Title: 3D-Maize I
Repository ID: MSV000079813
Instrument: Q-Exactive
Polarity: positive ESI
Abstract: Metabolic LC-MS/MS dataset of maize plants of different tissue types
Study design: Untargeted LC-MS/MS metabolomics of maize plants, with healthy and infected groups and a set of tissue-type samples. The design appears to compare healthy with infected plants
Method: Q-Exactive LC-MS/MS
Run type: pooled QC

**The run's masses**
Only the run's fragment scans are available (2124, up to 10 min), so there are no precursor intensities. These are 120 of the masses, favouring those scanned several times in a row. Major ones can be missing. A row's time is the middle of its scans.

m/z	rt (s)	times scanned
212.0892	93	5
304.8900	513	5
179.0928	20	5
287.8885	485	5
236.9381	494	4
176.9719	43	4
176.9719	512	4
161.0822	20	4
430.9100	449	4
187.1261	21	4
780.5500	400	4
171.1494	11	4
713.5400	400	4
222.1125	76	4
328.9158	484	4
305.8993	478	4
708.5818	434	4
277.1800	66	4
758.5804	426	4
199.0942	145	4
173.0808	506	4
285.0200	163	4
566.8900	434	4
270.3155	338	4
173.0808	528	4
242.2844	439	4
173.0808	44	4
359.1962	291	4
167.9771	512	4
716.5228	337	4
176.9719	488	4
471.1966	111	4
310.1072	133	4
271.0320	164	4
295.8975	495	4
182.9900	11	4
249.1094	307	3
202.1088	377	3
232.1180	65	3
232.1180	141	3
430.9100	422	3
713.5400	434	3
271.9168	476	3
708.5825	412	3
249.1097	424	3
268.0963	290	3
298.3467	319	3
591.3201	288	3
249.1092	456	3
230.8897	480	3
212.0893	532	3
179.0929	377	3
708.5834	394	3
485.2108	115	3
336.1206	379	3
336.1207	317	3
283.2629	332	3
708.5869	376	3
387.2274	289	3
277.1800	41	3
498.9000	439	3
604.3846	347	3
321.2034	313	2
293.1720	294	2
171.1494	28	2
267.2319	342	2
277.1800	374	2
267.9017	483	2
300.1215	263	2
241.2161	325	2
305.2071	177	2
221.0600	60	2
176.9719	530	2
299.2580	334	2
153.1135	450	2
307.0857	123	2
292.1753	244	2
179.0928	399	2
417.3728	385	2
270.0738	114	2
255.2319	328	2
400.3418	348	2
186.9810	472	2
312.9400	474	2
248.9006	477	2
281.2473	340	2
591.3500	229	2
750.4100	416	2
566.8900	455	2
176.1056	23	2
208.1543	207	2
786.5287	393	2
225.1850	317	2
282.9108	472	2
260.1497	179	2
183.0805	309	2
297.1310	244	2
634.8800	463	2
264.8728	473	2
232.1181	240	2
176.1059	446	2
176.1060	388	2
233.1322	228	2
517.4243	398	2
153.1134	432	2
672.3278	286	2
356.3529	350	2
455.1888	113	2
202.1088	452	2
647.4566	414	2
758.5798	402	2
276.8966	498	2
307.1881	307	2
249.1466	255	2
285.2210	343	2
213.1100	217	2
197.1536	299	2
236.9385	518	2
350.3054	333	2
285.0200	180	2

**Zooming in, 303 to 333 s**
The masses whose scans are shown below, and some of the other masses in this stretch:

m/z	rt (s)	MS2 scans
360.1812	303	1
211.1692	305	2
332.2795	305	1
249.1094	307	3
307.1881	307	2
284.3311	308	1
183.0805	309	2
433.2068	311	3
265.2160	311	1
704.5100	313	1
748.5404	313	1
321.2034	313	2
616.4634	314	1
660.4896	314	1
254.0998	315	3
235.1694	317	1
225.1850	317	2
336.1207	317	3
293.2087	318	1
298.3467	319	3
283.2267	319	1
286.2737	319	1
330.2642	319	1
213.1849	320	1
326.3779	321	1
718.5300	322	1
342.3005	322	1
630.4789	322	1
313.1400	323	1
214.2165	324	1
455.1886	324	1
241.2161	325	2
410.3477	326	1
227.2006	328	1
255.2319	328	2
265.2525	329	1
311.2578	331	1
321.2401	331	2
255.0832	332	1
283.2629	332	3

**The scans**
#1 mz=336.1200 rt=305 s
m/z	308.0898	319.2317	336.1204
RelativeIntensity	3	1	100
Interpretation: [M+Na]+ of C18H19NO4, probably Coumarin 314, CCOC(=O)c1cc2cc3c4c(c2oc1=O)CCCN4CCC3. Likely class: Coumarins and derivatives. Another ion of the same compound would help confirm this.
Assigned peaks:
  308.0898 = C16H15NNaO4+ (C2H4 lost)
  336.1204 = precursor

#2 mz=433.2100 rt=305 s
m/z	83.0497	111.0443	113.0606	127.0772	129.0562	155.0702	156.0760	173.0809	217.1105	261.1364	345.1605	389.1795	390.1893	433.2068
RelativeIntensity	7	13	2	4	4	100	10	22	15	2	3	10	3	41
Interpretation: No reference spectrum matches. Formula: undetermined. Small ions: 111.0443 C6H7O2+, 83.0497 C5H7O+.

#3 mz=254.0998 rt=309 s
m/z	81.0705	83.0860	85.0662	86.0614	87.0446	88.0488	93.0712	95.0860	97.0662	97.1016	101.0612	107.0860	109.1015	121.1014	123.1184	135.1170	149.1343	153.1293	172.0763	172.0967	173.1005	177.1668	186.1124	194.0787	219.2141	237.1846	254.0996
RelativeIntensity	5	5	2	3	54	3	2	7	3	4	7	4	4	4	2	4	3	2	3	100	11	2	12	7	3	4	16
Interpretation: [M+Na]+ of C10H17NO5; best candidate, uncertain: 2-[acetyl(2-acetyloxyethyl)amino]ethyl acetate, CC(=O)OCCN(CCOC(C)=O)C(C)=O.
Structure candidates for C10H17NO5 [M+Na]+, most likely first:
  2-[acetyl(2-acetyloxyethyl)amino]ethyl acetate, CC(=O)OCCN(CCOC(C)=O)C(C)=O, p=62%
  something else, p=38%
Assigned peaks:
  81.0705 = C6H9+ (C4H8NNaO5 lost)
  83.0860 = C6H11+ (C4H6NNaO5 lost)
  87.0446 = C4H7O2+ (C6H10NNaO3 lost)
  95.0860 = C7H11+ (C3H6NNaO5 lost)
  97.1016 = C7H13+ (C3H4NNaO5 lost)
  109.1015 = C8H13+ (C2H4NNaO5 lost)
  121.1014 = C9H13+ (CH4NNaO5 lost)
  172.0967 = C8H14NO3+ (C2H3NaO2 lost)
  186.1124 = C9H16NO3+ (CHNaO2 lost)
  194.0787 = C8H13NNaO3+ (C2H4O2 lost)
  254.0996 = precursor

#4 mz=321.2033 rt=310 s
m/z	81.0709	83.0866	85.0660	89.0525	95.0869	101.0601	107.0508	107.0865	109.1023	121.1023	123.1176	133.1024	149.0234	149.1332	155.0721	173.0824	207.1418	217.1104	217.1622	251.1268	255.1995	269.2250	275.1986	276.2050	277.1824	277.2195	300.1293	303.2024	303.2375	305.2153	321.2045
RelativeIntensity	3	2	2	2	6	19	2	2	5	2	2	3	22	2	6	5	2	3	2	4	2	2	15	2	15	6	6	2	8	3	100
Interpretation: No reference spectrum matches. Formula: undetermined. Losses from the precursor: CH2O2 to 275.1986. Small ions: 149.1332 C11H17+, 123.1176 C9H15+, 121.1023 C9H13+, 109.1023 C8H13+, 107.0865 C8H11+, 101.0601 C5H9O2+, 83.0866 C6H11+, 81.0709 C6H9+.

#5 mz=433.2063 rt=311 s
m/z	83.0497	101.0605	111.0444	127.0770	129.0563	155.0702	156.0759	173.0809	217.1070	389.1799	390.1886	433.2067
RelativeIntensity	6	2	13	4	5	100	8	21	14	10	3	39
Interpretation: [M+H]+ of C20H32O10; best candidate, uncertain: 1,4,7,14,17,20-hexaoxacyclohexacosane-8,13,21,26-tetrone, O=C1CCCCC(=O)OCCOCCOC(=O)CCCCC(=O)OCCOCCO1. Likely class: Carboxylic acids and derivatives.
Structure candidates for C20H32O10 [M+H]+, most likely first:
  1,4,7,14,17,20-hexaoxacyclohexacosane-8,13,21,26-tetrone, O=C1CCCCC(=O)OCCOCCOC(=O)CCCCC(=O)OCCOCCO1, p=67%
  something else, p=33%
Assigned peaks:
  83.0497 = C5H7O+
  111.0444 = C6H7O2+
  155.0702 = C8H11O3+
  173.0809 = C8H13O4+
  217.1070 = C10H17O5+
  433.2067 = precursor

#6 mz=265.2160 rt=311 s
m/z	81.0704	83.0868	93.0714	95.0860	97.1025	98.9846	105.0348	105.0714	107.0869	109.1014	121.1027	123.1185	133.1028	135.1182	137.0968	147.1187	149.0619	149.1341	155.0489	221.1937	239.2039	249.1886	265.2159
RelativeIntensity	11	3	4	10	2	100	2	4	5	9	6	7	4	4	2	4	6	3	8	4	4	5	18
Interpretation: Ion formula probably C17H29O2+. Another ion of the same compound would help confirm this. Some main peaks are unassigned, so the spectrum may be mixed.

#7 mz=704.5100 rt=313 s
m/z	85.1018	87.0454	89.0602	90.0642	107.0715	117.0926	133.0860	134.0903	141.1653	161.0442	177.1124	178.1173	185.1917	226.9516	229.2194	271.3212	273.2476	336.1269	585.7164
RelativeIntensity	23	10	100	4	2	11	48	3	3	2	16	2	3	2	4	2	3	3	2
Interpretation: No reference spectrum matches. Candidate ion formulas, none certain: C33H76N3O8P2+, score 0.36. Small ions: 89.0602 C4H9O2+, 85.1018 C6H13+.

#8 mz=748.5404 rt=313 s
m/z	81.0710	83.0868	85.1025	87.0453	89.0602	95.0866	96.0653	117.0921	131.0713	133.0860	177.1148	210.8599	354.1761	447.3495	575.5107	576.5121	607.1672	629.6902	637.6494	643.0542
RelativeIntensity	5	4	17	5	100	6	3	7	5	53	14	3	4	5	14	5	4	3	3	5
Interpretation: C36H78NO14+; most likely C36H74O14 as [M+NH4]+. No structure assigned. A better scan would help confirm this.
Structure candidates for C36H74O14 [M+NH4]+, most likely first:
  CCCCCCCCCCOCCOCCOCCOCCOCCOCCOCCOCCOCCOCCOCCOCCOCCO, p=35%
  something else, p=65%
Assigned peaks:
  81.0710 = C6H9+
  87.0453 = C4H7O2+
  89.0602 = C4H9O2+
  95.0866 = C7H11+
  117.0921 = C6H13O2+
  131.0713 = C6H11O3+
  133.0860 = C6H13O3+
  177.1148 = C11H15NO+•

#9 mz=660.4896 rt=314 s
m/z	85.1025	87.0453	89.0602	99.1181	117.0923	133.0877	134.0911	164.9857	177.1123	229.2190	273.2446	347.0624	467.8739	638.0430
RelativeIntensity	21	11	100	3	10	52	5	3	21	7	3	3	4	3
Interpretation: C32H70NO12+; most likely C32H66O12 as [M+NH4]+. No structure assigned. Likely class: Organooxygen compounds. A better scan would help confirm this.
Structure candidates for C32H66O12 [M+NH4]+, most likely first:
  CCCCCCCCCCOCCOCCOCCOCCOCCOCCOCCOCCOCCOCCOCCO, p=38%
  something else, p=62%
Assigned peaks:
  87.0453 = C4H7O2+
  89.0602 = C4H9O2+
  117.0923 = C6H13O2+
  177.1123 = C8H17O4+

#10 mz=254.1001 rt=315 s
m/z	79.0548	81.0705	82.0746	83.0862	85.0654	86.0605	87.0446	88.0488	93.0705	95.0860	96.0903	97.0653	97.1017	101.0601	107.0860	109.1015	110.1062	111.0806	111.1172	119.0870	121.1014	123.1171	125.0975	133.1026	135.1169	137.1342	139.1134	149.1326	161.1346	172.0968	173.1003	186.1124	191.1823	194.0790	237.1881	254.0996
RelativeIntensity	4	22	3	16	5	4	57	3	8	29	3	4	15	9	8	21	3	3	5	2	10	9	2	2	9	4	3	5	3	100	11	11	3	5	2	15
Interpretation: Tentatively 2-[acetyl(2-acetyloxyethyl)amino]ethyl acetate, CC(=O)OCCN(CCOC(C)=O)C(C)=O or a related isomer (C10H17NO5, [M+Na]+).
Structure candidates for C10H17NO5 [M+Na]+, most likely first:
  2-[acetyl(2-acetyloxyethyl)amino]ethyl acetate, CC(=O)OCCN(CCOC(C)=O)C(C)=O, p=38%
  something else, p=62%
Assigned peaks:
  81.0705 = C6H9+ (C4H8NNaO5 lost)
  83.0862 = C6H11+ (C4H6NNaO5 lost)
  85.0654 = C5H9O+ (C5H8NNaO4 lost)
  87.0446 = C4H7O2+ (C6H10NNaO3 lost)
  93.0705 = C7H9+ (C3H8NNaO5 lost)
  95.0860 = C7H11+ (C3H6NNaO5 lost)
  97.1017 = C7H13+ (C3H4NNaO5 lost)
  101.0601 = C5H9O2+ (C5H8NNaO3 lost)
  107.0860 = C8H11+ (C2H6NNaO5 lost)
  109.1015 = C8H13+ (C2H4NNaO5 lost)
  111.1172 = C8H15+ (C2H2NNaO5 lost)
  121.1014 = C9H13+ (CH4NNaO5 lost)
  123.1171 = C9H15+ (CH2NNaO5 lost)
  172.0968 = C8H14NO3+ (C2H3NaO2 lost)
  186.1124 = C9H16NO3+ (CHNaO2 lost)
  194.0790 = C8H13NNaO3+ (C2H4O2 lost)
  254.0996 = precursor

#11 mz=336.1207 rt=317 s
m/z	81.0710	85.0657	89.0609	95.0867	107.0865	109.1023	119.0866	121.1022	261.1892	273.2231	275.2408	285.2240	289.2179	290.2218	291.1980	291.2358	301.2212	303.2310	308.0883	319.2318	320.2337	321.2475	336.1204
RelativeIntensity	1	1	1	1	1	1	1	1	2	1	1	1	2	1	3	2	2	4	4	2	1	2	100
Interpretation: Composition C18H19NNaO4+; not identified further. Another ion of the same compound would help confirm this.

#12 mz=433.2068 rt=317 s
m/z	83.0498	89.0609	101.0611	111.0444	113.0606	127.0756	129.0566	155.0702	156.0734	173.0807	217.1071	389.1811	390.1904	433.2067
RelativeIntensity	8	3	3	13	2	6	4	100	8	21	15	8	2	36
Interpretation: [M+H]+ of C20H32O10; best candidate, uncertain: 1,4,7,14,17,20-hexaoxacyclohexacosane-8,13,21,26-tetrone, O=C1CCCCC(=O)OCCOCCOC(=O)CCCCC(=O)OCCOCCO1. Likely class: Carboxylic acids and derivatives.
Structure candidates for C20H32O10 [M+H]+, most likely first:
  1,4,7,14,17,20-hexaoxacyclohexacosane-8,13,21,26-tetrone, O=C1CCCCC(=O)OCCOCCOC(=O)CCCCC(=O)OCCOCCO1, p=67%
  something else, p=33%
Assigned peaks:
  83.0498 = C5H7O+
  111.0444 = C6H7O2+
  127.0756 = C7H11O2+
  155.0702 = C8H11O3+
  173.0807 = C8H13O4+
  217.1071 = C10H17O5+
  389.1811 = C18H29O9+ (C2H4O lost)
  433.2067 = precursor

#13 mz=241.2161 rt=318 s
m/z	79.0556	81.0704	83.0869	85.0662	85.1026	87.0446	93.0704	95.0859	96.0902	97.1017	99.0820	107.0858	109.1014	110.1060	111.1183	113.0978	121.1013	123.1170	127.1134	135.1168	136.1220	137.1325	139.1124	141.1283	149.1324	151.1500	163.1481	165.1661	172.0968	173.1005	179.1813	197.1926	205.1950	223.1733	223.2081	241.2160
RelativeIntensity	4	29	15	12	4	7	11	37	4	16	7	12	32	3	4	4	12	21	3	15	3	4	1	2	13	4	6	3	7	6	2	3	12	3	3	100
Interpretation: C15H29O2+; most likely C15H28O2 as [M+H]+. No structure assigned.
Assigned peaks:
  81.0704 = C6H9+ (C9H20O2 lost)
  87.0446 = C4H7O2+ (C11H22 lost)
  93.0704 = C7H9+
  95.0859 = C7H11+ (C8H18O2 lost)
  97.1017 = C7H13+ (C8H16O2 lost)
  107.0858 = C8H11+
  109.1014 = C8H13+ (C7H16O2 lost)
  121.1013 = C9H13+
  123.1170 = C9H15+ (C6H14O2 lost)
  137.1325 = C10H17+ (C5H12O2 lost)
  139.1124 = C9H15O+ (C6H14O lost)
  141.1283 = C9H17O+ (C6H12O lost)
  163.1481 = C12H19+
  205.1950 = C15H25+ (2 H2O lost)
  241.2160 = precursor

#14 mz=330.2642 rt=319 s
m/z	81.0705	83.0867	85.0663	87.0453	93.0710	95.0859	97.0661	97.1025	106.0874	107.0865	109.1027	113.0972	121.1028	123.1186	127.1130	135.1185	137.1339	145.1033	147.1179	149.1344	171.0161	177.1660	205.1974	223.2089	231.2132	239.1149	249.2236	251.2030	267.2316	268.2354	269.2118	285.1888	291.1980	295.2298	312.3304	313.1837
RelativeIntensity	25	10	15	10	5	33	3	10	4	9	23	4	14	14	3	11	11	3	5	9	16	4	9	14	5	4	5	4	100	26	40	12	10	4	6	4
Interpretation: C18H36NO4+; most likely C18H32O4 as [M+NH4]+. No structure assigned.
Assigned peaks:
  81.0705 = C6H9+
  83.0867 = C6H11+
  87.0453 = C4H7O2+
  93.0710 = C7H9+
  95.0859 = C7H11+
  97.1025 = C7H13+
  107.0865 = C8H11+
  137.1339 = C10H17+ (C8H19NO4 lost)
  147.1179 = C11H15+
  267.2316 = C17H31O2+ (CH5NO2 lost)
  269.2118 = C16H29O3+ (C2H7NO lost)

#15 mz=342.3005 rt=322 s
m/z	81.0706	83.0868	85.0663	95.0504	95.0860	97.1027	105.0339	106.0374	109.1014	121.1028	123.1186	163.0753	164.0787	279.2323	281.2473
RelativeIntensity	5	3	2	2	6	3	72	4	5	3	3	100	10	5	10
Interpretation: Ion formula probably C20H40NO3+.

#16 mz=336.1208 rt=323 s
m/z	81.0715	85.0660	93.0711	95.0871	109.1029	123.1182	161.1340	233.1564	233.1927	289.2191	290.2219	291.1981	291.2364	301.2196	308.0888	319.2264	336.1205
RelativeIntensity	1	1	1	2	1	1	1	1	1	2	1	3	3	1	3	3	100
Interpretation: Composition C18H19NNaO4+; not identified further. Another ion of the same compound would help confirm this.

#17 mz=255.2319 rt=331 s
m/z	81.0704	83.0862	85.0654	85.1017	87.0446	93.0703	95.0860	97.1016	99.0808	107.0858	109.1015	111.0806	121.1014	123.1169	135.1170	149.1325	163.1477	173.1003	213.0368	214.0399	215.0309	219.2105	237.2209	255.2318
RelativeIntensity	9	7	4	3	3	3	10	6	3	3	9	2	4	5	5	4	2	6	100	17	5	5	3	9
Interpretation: Composition C16H31O2+; not identified further.

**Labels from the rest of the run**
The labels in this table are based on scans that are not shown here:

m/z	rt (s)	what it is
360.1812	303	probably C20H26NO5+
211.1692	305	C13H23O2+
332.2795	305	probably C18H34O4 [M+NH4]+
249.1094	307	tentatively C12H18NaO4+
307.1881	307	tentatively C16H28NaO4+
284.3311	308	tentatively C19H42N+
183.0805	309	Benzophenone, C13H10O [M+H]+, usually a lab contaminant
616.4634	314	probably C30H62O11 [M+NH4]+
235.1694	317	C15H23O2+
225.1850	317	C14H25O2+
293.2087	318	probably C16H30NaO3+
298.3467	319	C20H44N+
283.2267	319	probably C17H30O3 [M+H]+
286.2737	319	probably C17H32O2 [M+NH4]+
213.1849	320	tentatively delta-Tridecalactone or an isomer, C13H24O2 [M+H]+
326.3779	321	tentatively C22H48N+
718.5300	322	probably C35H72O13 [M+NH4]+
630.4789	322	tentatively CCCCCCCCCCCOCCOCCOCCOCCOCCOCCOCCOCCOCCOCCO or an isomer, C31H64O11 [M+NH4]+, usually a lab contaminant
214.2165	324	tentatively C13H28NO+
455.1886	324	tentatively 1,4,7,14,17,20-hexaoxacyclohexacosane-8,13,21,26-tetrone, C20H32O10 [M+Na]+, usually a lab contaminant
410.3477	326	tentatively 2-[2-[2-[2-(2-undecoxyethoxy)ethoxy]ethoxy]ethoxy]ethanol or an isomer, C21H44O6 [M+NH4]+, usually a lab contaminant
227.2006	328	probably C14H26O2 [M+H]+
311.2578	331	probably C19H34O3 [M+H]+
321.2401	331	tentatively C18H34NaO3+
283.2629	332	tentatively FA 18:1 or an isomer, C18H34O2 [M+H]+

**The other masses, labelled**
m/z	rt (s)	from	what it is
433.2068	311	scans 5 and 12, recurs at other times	tentatively 1,4,7,14,17,20-hexaoxacyclohexacosane-8,13,21,26-tetrone, C20H32O10 [M+H]+, usually a lab contaminant (perhaps background, or a peak's tail)
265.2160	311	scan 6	tentatively C17H29O2+ (the spectrum may be mixed)
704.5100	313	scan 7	unassigned
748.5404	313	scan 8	probably C36H74O14 [M+NH4]+
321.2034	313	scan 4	unassigned
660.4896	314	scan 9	probably C32H66O12 [M+NH4]+
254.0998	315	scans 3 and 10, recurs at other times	tentatively 2-[acetyl(2-acetyloxyethyl)amino]ethyl acetate, C10H17NO5 [M+Na]+, usually a lab contaminant (perhaps background, or a peak's tail)
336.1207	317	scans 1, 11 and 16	likely Coumarin 314, C18H19NO4 [M+Na]+, usually a lab contaminant
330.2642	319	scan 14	probably C18H32O4 [M+NH4]+
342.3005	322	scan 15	tentatively C20H40NO3+
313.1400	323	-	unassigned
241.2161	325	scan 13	probably C15H28O2 [M+H]+
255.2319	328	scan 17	probably C16H31O2+
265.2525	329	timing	probably [M+H-H2O]+ of the molecule that gives 283.2629 (tentatively FA 18:1 or an isomer)
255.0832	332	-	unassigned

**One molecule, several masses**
- At 332 s, 2 masses probably come from one molecule, tentatively FA 18:1 or an isomer (C18H34O2): 283.2629 [M+H]+ and 265.2525 [M+H-H2O]+.